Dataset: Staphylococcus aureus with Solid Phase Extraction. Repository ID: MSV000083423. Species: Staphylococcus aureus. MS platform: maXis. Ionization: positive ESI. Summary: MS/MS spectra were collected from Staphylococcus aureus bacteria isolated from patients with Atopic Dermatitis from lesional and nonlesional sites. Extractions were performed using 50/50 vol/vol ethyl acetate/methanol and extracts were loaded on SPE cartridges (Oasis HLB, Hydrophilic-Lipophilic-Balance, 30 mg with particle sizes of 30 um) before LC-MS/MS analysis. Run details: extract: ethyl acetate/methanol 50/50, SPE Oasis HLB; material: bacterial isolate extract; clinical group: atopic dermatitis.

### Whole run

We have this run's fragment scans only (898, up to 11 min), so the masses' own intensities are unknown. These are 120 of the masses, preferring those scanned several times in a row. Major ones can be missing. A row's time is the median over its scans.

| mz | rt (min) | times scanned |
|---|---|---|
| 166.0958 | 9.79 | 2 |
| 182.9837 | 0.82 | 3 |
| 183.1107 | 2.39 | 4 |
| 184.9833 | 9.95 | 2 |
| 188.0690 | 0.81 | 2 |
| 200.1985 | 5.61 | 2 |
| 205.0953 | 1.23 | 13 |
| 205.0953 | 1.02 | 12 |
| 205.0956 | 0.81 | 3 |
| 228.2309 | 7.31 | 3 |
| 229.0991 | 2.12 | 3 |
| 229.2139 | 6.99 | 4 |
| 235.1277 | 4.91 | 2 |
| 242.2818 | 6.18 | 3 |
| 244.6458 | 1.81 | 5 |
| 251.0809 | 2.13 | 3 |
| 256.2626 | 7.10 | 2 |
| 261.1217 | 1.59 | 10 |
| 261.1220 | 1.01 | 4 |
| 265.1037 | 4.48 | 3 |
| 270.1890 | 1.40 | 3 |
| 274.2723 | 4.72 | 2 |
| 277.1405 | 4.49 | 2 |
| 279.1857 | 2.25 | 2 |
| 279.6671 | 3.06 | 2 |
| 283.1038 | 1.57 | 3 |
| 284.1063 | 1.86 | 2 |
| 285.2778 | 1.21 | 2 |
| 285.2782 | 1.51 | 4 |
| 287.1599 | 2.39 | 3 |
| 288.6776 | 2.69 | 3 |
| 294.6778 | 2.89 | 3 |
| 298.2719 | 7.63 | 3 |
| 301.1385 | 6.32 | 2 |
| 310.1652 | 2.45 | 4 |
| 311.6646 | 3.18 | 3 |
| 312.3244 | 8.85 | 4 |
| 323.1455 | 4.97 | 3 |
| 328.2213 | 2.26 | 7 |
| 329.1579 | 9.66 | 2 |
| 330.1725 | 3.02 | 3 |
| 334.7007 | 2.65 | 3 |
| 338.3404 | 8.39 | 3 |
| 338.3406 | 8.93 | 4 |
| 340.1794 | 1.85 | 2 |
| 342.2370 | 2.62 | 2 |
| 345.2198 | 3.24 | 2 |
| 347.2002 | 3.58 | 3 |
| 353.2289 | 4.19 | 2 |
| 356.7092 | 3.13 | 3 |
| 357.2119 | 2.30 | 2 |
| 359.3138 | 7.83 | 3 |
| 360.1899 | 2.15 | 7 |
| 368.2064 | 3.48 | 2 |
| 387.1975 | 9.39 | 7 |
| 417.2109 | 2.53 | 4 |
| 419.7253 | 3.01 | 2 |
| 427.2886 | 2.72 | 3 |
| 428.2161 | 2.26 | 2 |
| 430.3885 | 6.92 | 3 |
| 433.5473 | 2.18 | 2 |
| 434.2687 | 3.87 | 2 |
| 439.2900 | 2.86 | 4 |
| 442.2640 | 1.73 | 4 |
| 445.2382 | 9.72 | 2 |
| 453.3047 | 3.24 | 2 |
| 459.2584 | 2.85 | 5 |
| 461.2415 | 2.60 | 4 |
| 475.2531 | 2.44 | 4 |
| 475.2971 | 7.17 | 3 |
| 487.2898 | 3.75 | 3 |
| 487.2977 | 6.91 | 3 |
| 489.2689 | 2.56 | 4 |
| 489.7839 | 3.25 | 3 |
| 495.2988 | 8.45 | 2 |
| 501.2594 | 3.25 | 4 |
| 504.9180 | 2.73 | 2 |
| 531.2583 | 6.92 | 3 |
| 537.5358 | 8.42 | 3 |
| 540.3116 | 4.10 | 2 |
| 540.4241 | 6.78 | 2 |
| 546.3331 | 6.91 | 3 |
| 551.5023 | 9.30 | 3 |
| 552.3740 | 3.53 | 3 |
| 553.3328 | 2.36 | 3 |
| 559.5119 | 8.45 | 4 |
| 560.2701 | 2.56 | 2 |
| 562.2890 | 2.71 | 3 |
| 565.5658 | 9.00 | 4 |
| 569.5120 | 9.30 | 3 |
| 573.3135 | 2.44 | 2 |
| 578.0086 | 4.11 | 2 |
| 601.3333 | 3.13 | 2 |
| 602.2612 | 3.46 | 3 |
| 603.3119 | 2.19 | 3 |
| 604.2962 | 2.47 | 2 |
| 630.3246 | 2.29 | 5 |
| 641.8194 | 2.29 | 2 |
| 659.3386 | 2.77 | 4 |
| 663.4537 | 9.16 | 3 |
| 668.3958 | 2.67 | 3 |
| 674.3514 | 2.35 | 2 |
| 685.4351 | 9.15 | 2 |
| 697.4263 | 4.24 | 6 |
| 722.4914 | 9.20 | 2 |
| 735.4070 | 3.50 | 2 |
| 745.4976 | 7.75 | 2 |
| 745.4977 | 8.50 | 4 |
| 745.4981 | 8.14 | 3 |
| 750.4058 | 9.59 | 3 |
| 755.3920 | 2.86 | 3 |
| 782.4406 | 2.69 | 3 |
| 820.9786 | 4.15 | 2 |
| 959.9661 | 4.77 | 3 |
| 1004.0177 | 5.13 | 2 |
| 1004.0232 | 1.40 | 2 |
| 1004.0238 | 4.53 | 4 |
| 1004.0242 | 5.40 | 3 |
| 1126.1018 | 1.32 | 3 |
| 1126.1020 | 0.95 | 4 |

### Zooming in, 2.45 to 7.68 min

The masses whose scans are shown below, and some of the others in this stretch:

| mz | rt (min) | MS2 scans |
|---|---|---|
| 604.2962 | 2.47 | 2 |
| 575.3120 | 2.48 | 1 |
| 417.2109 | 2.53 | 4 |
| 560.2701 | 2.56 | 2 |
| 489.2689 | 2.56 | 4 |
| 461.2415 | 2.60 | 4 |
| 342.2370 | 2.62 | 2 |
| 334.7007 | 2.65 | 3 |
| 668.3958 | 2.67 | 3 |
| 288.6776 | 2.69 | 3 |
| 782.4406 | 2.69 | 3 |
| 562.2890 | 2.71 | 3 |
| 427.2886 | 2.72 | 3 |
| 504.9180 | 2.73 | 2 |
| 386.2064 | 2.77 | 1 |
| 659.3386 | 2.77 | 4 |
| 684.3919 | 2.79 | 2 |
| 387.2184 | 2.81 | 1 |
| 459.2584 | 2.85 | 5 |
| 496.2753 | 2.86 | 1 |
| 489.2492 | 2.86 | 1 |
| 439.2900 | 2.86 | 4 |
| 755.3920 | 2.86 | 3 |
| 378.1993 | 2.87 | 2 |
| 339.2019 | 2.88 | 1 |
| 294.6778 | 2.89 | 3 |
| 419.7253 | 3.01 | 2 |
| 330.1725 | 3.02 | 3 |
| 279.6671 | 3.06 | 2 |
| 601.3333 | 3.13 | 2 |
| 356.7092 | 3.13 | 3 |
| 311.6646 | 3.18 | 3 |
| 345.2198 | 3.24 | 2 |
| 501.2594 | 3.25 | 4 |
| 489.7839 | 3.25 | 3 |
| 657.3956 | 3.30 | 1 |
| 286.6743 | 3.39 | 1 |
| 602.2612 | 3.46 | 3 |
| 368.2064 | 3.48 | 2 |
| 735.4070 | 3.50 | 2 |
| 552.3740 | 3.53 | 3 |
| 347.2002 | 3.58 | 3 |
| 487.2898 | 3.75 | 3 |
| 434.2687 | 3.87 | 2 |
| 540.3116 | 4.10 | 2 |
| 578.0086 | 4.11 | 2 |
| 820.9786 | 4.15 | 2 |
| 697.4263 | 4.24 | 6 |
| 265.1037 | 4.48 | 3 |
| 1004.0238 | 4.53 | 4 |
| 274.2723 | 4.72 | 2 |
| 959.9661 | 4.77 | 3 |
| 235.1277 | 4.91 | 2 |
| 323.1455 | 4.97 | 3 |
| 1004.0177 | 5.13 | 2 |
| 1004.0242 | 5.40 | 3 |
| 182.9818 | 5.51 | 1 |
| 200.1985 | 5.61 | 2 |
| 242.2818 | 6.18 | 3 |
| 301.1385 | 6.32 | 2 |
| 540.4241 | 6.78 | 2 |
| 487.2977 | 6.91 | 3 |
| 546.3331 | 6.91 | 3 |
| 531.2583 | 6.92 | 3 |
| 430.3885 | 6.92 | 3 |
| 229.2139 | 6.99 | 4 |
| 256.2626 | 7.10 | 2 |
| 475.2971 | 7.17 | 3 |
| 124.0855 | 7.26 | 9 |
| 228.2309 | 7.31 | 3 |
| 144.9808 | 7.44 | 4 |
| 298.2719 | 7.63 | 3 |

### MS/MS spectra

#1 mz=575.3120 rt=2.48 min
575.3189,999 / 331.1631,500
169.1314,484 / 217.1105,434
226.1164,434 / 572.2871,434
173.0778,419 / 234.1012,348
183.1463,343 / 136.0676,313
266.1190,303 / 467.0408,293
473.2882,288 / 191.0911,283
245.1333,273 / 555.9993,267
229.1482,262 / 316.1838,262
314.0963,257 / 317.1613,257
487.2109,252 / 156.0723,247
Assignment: Tentative composition C26H44N6NaO7+. This ion alone may not settle the call.
Assigned peaks:
  183.1463 C8H20N2NaO+
  487.2109 C22H32N4NaO7+
  575.3189 precursor

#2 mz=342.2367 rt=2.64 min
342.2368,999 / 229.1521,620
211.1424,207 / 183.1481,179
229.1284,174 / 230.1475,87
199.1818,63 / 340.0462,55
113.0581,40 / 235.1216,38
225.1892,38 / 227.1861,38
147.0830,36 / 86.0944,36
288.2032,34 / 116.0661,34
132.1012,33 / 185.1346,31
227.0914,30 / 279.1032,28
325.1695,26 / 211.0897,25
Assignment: C17H32N3O4+; most likely C17H31N3O4 as [M+H]+. No structure assigned.
Assigned peaks:
  86.0944 C5H12N+
  113.0581 C6H9O2+
  132.1012 C6H14NO2+
  183.1481 C10H19N2O+
  199.1818 C11H23N2O+
  211.1424 C11H19N2O2+
  229.1521 C11H21N2O3+
  230.1475 C10H20N3O3+
  342.2368 precursor
Structure candidates for C17H31N3O4 [M+H]+, most likely first:
  diprotin A, CCC(C)C(N)C(=O)N1CCCC1C(=O)NC(C(=O)O)C(C)CC 0.15
  Leu-Pro-Ile, CCC(C)C(NC(=O)C1CCCN1C(=O)C(N)CC(C)C)C(=O)O 0.03
  none of these 0.82

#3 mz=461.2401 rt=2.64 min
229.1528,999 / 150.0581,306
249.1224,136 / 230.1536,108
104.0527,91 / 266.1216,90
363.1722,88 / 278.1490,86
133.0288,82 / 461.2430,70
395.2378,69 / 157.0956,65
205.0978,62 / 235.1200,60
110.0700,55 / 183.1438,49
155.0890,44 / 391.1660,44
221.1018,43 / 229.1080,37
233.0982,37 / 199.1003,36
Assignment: C20H37N4O6S+; most likely C20H36N4O6S as [M+H]+. No structure assigned. A better scan would help confirm this.
Assigned peaks:
  104.0527 C4H10NS+
  110.0700 C5H8N3+
  133.0288 C8H5O2+
  150.0581 C5H12NO2S+
  155.0890 C9H15S+
  157.0956 C7H13N2O2+
  229.1528 C11H21N2O3+
  249.1224 C13H17N2O3+
  266.1216 C14H20NO2S+
  391.1660 C15H27N4O6S+
  461.2430 precursor
Structure candidates for C20H36N4O6S [M+H]+, most likely first:
  CCC(C)C(NC(=O)C1CCCN1C(=O)C(CCSC)NC(=O)C(N)C(C)O)C(=O)O (in silico) 0.11
  CSCCC(NC(=O)C(N)C(C)O)C(=O)N1CCCC1C(=O)NC(CC(C)C)C(=O)O (in silico) 0.05
  none of these 0.84

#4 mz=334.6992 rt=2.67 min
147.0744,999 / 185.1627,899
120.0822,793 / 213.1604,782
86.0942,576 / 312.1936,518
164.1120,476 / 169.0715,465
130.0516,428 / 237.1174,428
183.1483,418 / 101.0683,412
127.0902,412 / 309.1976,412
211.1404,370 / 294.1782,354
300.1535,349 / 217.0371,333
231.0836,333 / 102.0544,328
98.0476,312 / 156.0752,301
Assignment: Fragments with one fitting formula: 102.0544 C4H8NO2+.

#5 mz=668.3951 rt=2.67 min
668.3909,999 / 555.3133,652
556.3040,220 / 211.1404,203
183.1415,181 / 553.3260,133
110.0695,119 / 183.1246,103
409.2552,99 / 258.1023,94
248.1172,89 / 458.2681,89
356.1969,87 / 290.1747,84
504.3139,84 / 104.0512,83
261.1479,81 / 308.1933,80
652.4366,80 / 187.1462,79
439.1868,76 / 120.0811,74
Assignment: Tentative composition C31H54N7O9+. A better scan would help confirm this.
Assigned peaks:
  110.0695 C5H8N3+
  120.0811 C8H10N+
  187.1462 C14H19+
  211.1404 C6H19N4O4+
  248.1172 C16H14N3+
  261.1479 C16H21O3+
  290.1747 C17H24NO3+
  668.3909 precursor
Structure candidates for C31H53N7O9 [M+H]+, most likely first:
  CCC(C)C(N)C(=O)N1CCCC1C(=O)N1CCCC1C(=O)NC(CC(C)C)C(=O)NC(C(=O)NC(CCC(N)=O)C(=O)O)C(C)O 0.24
  none of these 0.76

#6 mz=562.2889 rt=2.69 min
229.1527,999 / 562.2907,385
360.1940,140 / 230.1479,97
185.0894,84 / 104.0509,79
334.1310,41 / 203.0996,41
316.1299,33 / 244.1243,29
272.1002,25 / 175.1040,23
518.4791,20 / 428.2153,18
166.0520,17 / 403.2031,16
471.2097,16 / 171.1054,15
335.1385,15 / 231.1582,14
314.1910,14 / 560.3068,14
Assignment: C24H44N5O8S+; most likely C24H43N5O8S as [M+H]+. No structure assigned.
Assigned peaks:
  229.1527 C11H21N2O3+
  230.1479 C10H20N3O3+
  562.2907 precursor

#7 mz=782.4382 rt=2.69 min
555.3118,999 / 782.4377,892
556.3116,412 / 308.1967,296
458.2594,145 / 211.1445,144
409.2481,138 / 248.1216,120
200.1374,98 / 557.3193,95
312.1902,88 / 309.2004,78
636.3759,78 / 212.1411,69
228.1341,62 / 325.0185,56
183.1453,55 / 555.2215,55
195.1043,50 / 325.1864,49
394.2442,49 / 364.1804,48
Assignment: Tentatively CCC(C)C(NC(=O)C(N)CC(N)=O)C(=O)N1CCCC1C(=O)N1CCCC1C(=O)NC(CC(C)C)C(=O)NC(C(=O)NC(CCC(N)=O)C(=O)O)C(C)O or a related isomer (C35H59N9O11, [M+H]+). Class: Polypeptides.
Assigned peaks:
  211.1445 C11H19N2O2+
  212.1411 C15H18N+
  228.1341 C10H18N3O3+
  555.2215 C24H35N4O11+
  782.4377 precursor
Structure candidates for C35H59N9O11 [M+H]+, most likely first:
  CCC(C)C(NC(=O)C(N)CC(N)=O)C(=O)N1CCCC1C(=O)N1CCCC1C(=O)NC(CC(C)C)C(=O)NC(C(=O)NC(CCC(N)=O)C(=O)O)C(C)O 0.26
  none of these 0.74

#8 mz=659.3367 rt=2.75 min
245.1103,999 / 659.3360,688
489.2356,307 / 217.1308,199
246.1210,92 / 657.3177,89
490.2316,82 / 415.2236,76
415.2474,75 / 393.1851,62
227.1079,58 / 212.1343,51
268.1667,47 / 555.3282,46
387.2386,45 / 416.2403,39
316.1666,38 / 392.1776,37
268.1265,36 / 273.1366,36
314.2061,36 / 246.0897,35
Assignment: Likely CC(NC(=O)C(N)C(C)C)C(=O)N1CCCC1C(=O)NC(Cc1ccccc1)C(=O)N1CCCC1C(=O)NC(CCC(=O)O)C(=O)O or a close isomer (C32H46N6O9, [M+H]+). Class: Carboxylic acids and derivatives.
Assigned peaks:
  212.1343 C5H18N5O4+
  490.2316 C23H32N5O7+
  659.3360 precursor

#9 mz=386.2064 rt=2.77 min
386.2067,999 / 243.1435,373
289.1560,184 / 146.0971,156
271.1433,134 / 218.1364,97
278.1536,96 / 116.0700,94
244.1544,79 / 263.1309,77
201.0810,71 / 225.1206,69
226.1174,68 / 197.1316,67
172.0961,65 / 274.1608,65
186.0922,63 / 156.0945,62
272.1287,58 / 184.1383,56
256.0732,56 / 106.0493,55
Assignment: Fragments with one fitting formula: 116.0700 C5H10NO2+, 106.0493 C3H8NO3+. Candidate ion formulas, none certain: C21H28N3O4+ 0.49.

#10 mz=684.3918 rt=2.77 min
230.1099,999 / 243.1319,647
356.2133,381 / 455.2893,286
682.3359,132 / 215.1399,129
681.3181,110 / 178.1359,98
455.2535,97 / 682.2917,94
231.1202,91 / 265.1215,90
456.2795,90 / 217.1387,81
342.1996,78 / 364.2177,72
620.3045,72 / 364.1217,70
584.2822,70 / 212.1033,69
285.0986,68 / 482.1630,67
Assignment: C31H54N7O10+; most likely C31H53N7O10 as [M+H]+. No structure assigned. A better scan would help confirm this.
Assigned peaks:
  212.1033 C9H14N3O3+
  217.1387 C7H17N6O2+

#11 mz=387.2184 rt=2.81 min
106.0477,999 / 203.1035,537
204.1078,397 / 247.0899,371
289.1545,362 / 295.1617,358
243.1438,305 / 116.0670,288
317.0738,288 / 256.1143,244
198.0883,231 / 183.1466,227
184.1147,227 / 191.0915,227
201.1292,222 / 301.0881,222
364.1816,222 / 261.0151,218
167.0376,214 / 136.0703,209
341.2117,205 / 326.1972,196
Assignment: Precursor loses CH2O2 to 341.2117. Fragments with one fitting formula: 106.0477 C3H8NO3+.

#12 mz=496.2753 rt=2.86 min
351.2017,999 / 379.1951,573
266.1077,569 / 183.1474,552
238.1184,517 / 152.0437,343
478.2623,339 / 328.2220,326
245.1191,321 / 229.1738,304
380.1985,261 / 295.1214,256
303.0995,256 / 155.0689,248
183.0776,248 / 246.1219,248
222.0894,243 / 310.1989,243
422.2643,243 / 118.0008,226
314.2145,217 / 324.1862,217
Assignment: Precursor loses H2O to 478.2623.

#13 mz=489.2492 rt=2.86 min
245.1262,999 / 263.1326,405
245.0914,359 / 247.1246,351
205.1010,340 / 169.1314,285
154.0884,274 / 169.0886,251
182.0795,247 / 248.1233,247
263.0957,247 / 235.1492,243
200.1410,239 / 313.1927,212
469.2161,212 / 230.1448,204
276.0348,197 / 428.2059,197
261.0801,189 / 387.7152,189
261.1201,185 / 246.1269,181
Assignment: Ion formula C28H33N4O4+; adduct and structure open. A better scan would help confirm this.
Assigned peaks:
  169.1314 C9H17N2O+
  182.0795 C9H12NO3+
  200.1410 C14H18N+
  205.1010 C16H13+
  235.1492 C18H19+
  245.0914 C13H13N2O3+
  247.1246 C17H15N2+
  261.1201 C14H17N2O3+

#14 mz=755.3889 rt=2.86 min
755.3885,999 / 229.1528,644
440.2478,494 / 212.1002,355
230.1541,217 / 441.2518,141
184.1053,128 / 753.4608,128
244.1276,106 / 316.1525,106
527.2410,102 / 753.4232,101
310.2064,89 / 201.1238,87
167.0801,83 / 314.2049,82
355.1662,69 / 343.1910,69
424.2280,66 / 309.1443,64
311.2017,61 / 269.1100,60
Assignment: C33H55N8O12+; most likely C33H54N8O12 as [M+H]+. No structure assigned. A better scan would help confirm this.
Assigned peaks:
  201.1238 C9H17N2O3+
  310.2064 C11H28N5O5+
  755.3885 precursor

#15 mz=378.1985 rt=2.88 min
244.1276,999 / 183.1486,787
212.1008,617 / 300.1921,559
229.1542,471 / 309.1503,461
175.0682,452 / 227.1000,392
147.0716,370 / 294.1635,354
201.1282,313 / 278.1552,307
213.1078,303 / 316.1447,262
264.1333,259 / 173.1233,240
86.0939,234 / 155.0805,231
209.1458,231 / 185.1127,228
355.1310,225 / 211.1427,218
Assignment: Not annotated.

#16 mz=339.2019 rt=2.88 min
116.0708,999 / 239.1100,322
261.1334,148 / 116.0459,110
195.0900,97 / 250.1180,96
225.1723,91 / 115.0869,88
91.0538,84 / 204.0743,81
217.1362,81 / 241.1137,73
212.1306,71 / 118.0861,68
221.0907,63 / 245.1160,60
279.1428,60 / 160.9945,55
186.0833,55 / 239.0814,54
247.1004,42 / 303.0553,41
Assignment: Fragments with one fitting formula: 118.0861 C5H12NO2+, 116.0708 C5H10NO2+, 115.0869 C5H11N2O+.

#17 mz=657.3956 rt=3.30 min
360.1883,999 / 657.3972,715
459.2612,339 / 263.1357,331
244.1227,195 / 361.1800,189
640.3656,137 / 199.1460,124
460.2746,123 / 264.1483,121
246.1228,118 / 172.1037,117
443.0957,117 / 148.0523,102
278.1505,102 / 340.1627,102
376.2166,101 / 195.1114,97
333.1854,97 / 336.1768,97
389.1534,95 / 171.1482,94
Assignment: Tentative composition C34H53N6O7+.
Assigned peaks:
  171.1482 C9H19N2O+
  195.1114 C10H15N2O2+
  199.1460 C15H19+
  244.1227 C5H18N5O6+
  246.1228 C13H16N3O2+
  264.1483 C17H18N3+
  376.2166 C15H30N5O6+
  389.1534 C17H21N6O5+
  459.2612 C24H35N4O5+
  640.3656 C34H50N5O7+
  657.3972 precursor
Structure candidates for C34H52N6O7 [M+H]+, most likely first:
  CC(C)C(N)C(=O)NC(C(=O)NC(C(=O)N1CCCC1C(=O)N1CCCC1C(=O)NC(Cc1ccccc1)C(=O)O)C(C)C)C(C)C 0.37
  none of these 0.63

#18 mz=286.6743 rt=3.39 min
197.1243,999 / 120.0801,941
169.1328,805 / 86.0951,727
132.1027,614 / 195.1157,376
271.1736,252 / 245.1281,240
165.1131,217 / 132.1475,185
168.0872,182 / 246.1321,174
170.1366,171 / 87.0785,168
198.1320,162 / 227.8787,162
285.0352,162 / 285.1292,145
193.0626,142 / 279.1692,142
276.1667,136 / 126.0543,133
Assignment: Fragments with one fitting formula: 86.0951 C5H12N+. Commonly read as 86.0951 (leucine or isoleucine immonium), though other structures fit.

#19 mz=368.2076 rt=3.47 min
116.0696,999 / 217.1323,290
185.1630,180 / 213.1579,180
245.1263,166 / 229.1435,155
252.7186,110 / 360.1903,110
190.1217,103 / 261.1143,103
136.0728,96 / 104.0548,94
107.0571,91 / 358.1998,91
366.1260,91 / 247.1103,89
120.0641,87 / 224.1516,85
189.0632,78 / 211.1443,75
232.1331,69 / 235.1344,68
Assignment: Fragments with one fitting formula: 120.0641 C4H10NO3+, 116.0696 C5H10NO2+.

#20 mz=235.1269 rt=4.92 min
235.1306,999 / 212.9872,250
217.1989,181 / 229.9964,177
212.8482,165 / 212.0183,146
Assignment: Ion formula C12H20NaO3+; adduct and structure open. This ion alone may not settle the call.

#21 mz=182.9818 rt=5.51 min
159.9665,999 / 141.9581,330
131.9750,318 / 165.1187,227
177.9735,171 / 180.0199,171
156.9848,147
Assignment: Reads as inorganic or metal-containing ion.

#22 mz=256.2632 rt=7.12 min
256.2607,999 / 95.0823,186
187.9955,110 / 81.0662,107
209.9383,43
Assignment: Ion formula C16H34NO+; adduct and structure open.

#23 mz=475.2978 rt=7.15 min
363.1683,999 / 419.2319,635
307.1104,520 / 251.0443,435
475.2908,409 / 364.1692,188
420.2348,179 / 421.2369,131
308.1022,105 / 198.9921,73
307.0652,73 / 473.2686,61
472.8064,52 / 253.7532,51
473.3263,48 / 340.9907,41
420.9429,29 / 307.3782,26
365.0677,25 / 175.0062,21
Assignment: [M+H]+ of C28H43O4P; best candidate, uncertain: bis(2,4-ditert-butylphenyl) hydrogen phosphate, CC(C)(C)c1ccc(OP(=O)(O)Oc2ccc(C(C)(C)C)cc2C(C)(C)C)c(C(C)(C)C)c1. A better scan would help confirm this.
Assigned peaks:
  251.0443 C12H12O4P+
  307.1104 C16H20O4P+
  363.1683 C20H28O4P+
  419.2319 C24H36O4P+
  475.2908 precursor
Structure candidates for C28H43O4P [M+H]+, most likely first:
  bis(2,4-ditert-butylphenyl) hydrogen phosphate, CC(C)(C)c1ccc(OP(=O)(O)Oc2ccc(C(C)(C)C)cc2C(C)(C)C)c(C(C)(C)C)c1 0.53
  bis(3,5-ditert-butylphenyl) hydrogen phosphate, CC(C)(C)c1cc(OP(=O)(O)Oc2cc(C(C)(C)C)cc(C(C)(C)C)c2)cc(C(C)(C)C)c1 0.03
  none of these 0.44

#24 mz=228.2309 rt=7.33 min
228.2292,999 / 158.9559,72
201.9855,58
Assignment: Tentative composition C14H30NO+. A better scan would help confirm this.

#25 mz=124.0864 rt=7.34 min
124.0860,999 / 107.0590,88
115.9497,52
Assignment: Tentative composition C6H10N3+. Possibly formed in the source.
Assigned peaks:
  107.0590 C6H7N2+
  124.0860 precursor

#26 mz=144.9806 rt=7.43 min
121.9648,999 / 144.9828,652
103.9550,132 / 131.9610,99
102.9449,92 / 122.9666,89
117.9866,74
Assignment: Reads as inorganic or metal-containing ion.

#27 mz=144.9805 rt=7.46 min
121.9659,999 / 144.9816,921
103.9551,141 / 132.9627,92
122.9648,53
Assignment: Tentative composition C2H7ClO3P+. A better scan would help confirm this. Much of the strong signal is not assigned to this ion.

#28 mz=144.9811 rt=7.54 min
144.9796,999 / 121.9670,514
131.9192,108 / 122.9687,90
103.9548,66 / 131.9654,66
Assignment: Reads as inorganic or metal-containing ion.

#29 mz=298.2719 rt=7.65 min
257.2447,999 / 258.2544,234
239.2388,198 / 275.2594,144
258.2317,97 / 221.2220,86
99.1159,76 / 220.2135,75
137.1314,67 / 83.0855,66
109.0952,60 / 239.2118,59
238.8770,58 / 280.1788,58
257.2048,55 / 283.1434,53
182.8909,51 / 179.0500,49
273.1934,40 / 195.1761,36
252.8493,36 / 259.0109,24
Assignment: Ion formula C18H36NO2+; adduct and structure open. A better scan would help confirm this.
Assigned peaks:
  83.0855 C6H11+
  99.1159 C7H15+
  137.1314 C10H17+
  239.2388 C16H31O+
  257.2447 C16H33O2+

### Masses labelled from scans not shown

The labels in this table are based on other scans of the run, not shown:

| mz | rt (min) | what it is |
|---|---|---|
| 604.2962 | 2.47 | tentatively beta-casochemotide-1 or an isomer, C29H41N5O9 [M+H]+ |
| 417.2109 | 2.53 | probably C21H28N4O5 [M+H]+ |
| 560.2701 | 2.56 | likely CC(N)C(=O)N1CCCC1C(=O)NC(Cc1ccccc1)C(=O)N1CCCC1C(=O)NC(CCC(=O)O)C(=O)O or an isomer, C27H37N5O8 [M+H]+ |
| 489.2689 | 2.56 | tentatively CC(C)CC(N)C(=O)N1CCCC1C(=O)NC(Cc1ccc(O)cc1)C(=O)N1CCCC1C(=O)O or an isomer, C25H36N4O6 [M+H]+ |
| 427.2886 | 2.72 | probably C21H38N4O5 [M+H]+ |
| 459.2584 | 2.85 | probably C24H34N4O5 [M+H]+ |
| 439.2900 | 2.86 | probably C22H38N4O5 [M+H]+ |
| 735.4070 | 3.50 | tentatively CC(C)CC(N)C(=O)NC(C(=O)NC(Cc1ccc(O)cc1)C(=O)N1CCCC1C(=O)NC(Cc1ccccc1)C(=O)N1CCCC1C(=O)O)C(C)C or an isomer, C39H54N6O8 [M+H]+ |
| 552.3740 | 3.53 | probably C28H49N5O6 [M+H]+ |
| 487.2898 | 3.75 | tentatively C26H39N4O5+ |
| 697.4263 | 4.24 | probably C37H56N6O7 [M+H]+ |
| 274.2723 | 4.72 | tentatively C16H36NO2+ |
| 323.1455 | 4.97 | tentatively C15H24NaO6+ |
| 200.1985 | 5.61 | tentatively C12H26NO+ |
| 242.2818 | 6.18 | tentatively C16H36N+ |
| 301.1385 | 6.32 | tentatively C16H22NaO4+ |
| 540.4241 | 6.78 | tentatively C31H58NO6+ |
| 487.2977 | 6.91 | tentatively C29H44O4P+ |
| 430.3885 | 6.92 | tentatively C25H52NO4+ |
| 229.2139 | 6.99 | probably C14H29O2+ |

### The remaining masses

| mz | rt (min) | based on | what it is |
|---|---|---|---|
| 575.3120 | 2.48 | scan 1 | tentatively C26H44N6NaO7+ |
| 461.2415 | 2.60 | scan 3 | probably C20H36N4O6S [M+H]+ |
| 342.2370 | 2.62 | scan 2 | probably C17H31N3O4 [M+H]+ |
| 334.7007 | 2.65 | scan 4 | not assigned |
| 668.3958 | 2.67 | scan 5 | tentatively C31H54N7O9+ |
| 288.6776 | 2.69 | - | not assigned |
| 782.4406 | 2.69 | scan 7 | tentatively CCC(C)C(NC(=O)C(N)CC(N)=O)C(=O)N1CCCC1C(=O)N1CCCC1C(=O)NC(CC(C)C)C(=O)NC(C(=O)NC(CCC(N)=O)C(=O)O)C(C)O or an isomer, C35H59N9O11 [M+H]+ |
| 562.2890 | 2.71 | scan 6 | probably C24H43N5O8S [M+H]+ |
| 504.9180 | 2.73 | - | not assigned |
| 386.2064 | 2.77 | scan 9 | not assigned |
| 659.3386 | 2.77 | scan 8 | likely CC(NC(=O)C(N)C(C)C)C(=O)N1CCCC1C(=O)NC(Cc1ccccc1)C(=O)N1CCCC1C(=O)NC(CCC(=O)O)C(=O)O or an isomer, C32H46N6O9 [M+H]+ |
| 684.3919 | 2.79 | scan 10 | probably C31H53N7O10 [M+H]+ |
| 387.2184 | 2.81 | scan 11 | not assigned |
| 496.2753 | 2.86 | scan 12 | not assigned |
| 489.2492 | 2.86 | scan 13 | probably C28H33N4O4+ |
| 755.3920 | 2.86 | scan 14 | probably C33H54N8O12 [M+H]+ |
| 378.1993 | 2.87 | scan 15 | not assigned |
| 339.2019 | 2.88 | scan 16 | not assigned |
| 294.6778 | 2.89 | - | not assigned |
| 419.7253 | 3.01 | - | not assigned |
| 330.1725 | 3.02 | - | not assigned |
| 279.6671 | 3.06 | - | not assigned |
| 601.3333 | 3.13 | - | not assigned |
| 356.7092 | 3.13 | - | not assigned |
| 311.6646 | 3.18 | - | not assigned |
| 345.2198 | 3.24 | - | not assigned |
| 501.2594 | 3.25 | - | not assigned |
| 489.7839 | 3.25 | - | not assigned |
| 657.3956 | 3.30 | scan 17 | tentatively C34H53N6O7+ |
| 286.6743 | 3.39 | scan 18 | not assigned |
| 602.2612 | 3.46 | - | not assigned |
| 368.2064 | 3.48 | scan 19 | not assigned |
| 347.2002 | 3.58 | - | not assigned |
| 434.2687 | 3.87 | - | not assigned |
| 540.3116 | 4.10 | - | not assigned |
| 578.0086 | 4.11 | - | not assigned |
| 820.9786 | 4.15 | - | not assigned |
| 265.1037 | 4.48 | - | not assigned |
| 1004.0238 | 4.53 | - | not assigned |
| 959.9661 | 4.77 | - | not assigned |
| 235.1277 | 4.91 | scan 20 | probably C12H20NaO3+ |
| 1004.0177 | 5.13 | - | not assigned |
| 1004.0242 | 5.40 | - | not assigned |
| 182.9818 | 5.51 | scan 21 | probably an inorganic or metal-containing ion |
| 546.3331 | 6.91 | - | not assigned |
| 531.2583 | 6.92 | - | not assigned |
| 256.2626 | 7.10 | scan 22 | probably C16H34NO+ |
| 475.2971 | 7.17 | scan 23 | tentatively bis(2,4-ditert-butylphenyl) hydrogen phosphate, C28H43O4P [M+H]+, usually a lab contaminant |
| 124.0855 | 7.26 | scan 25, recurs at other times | tentatively C6H10N3+ (perhaps background, or a peak's tail) |
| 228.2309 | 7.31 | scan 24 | tentatively C14H30NO+ |
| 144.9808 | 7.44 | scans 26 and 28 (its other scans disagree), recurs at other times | probably an inorganic or metal-containing ion (perhaps background, or a peak's tail) |
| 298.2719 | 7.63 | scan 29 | probably C18H36NO2+ |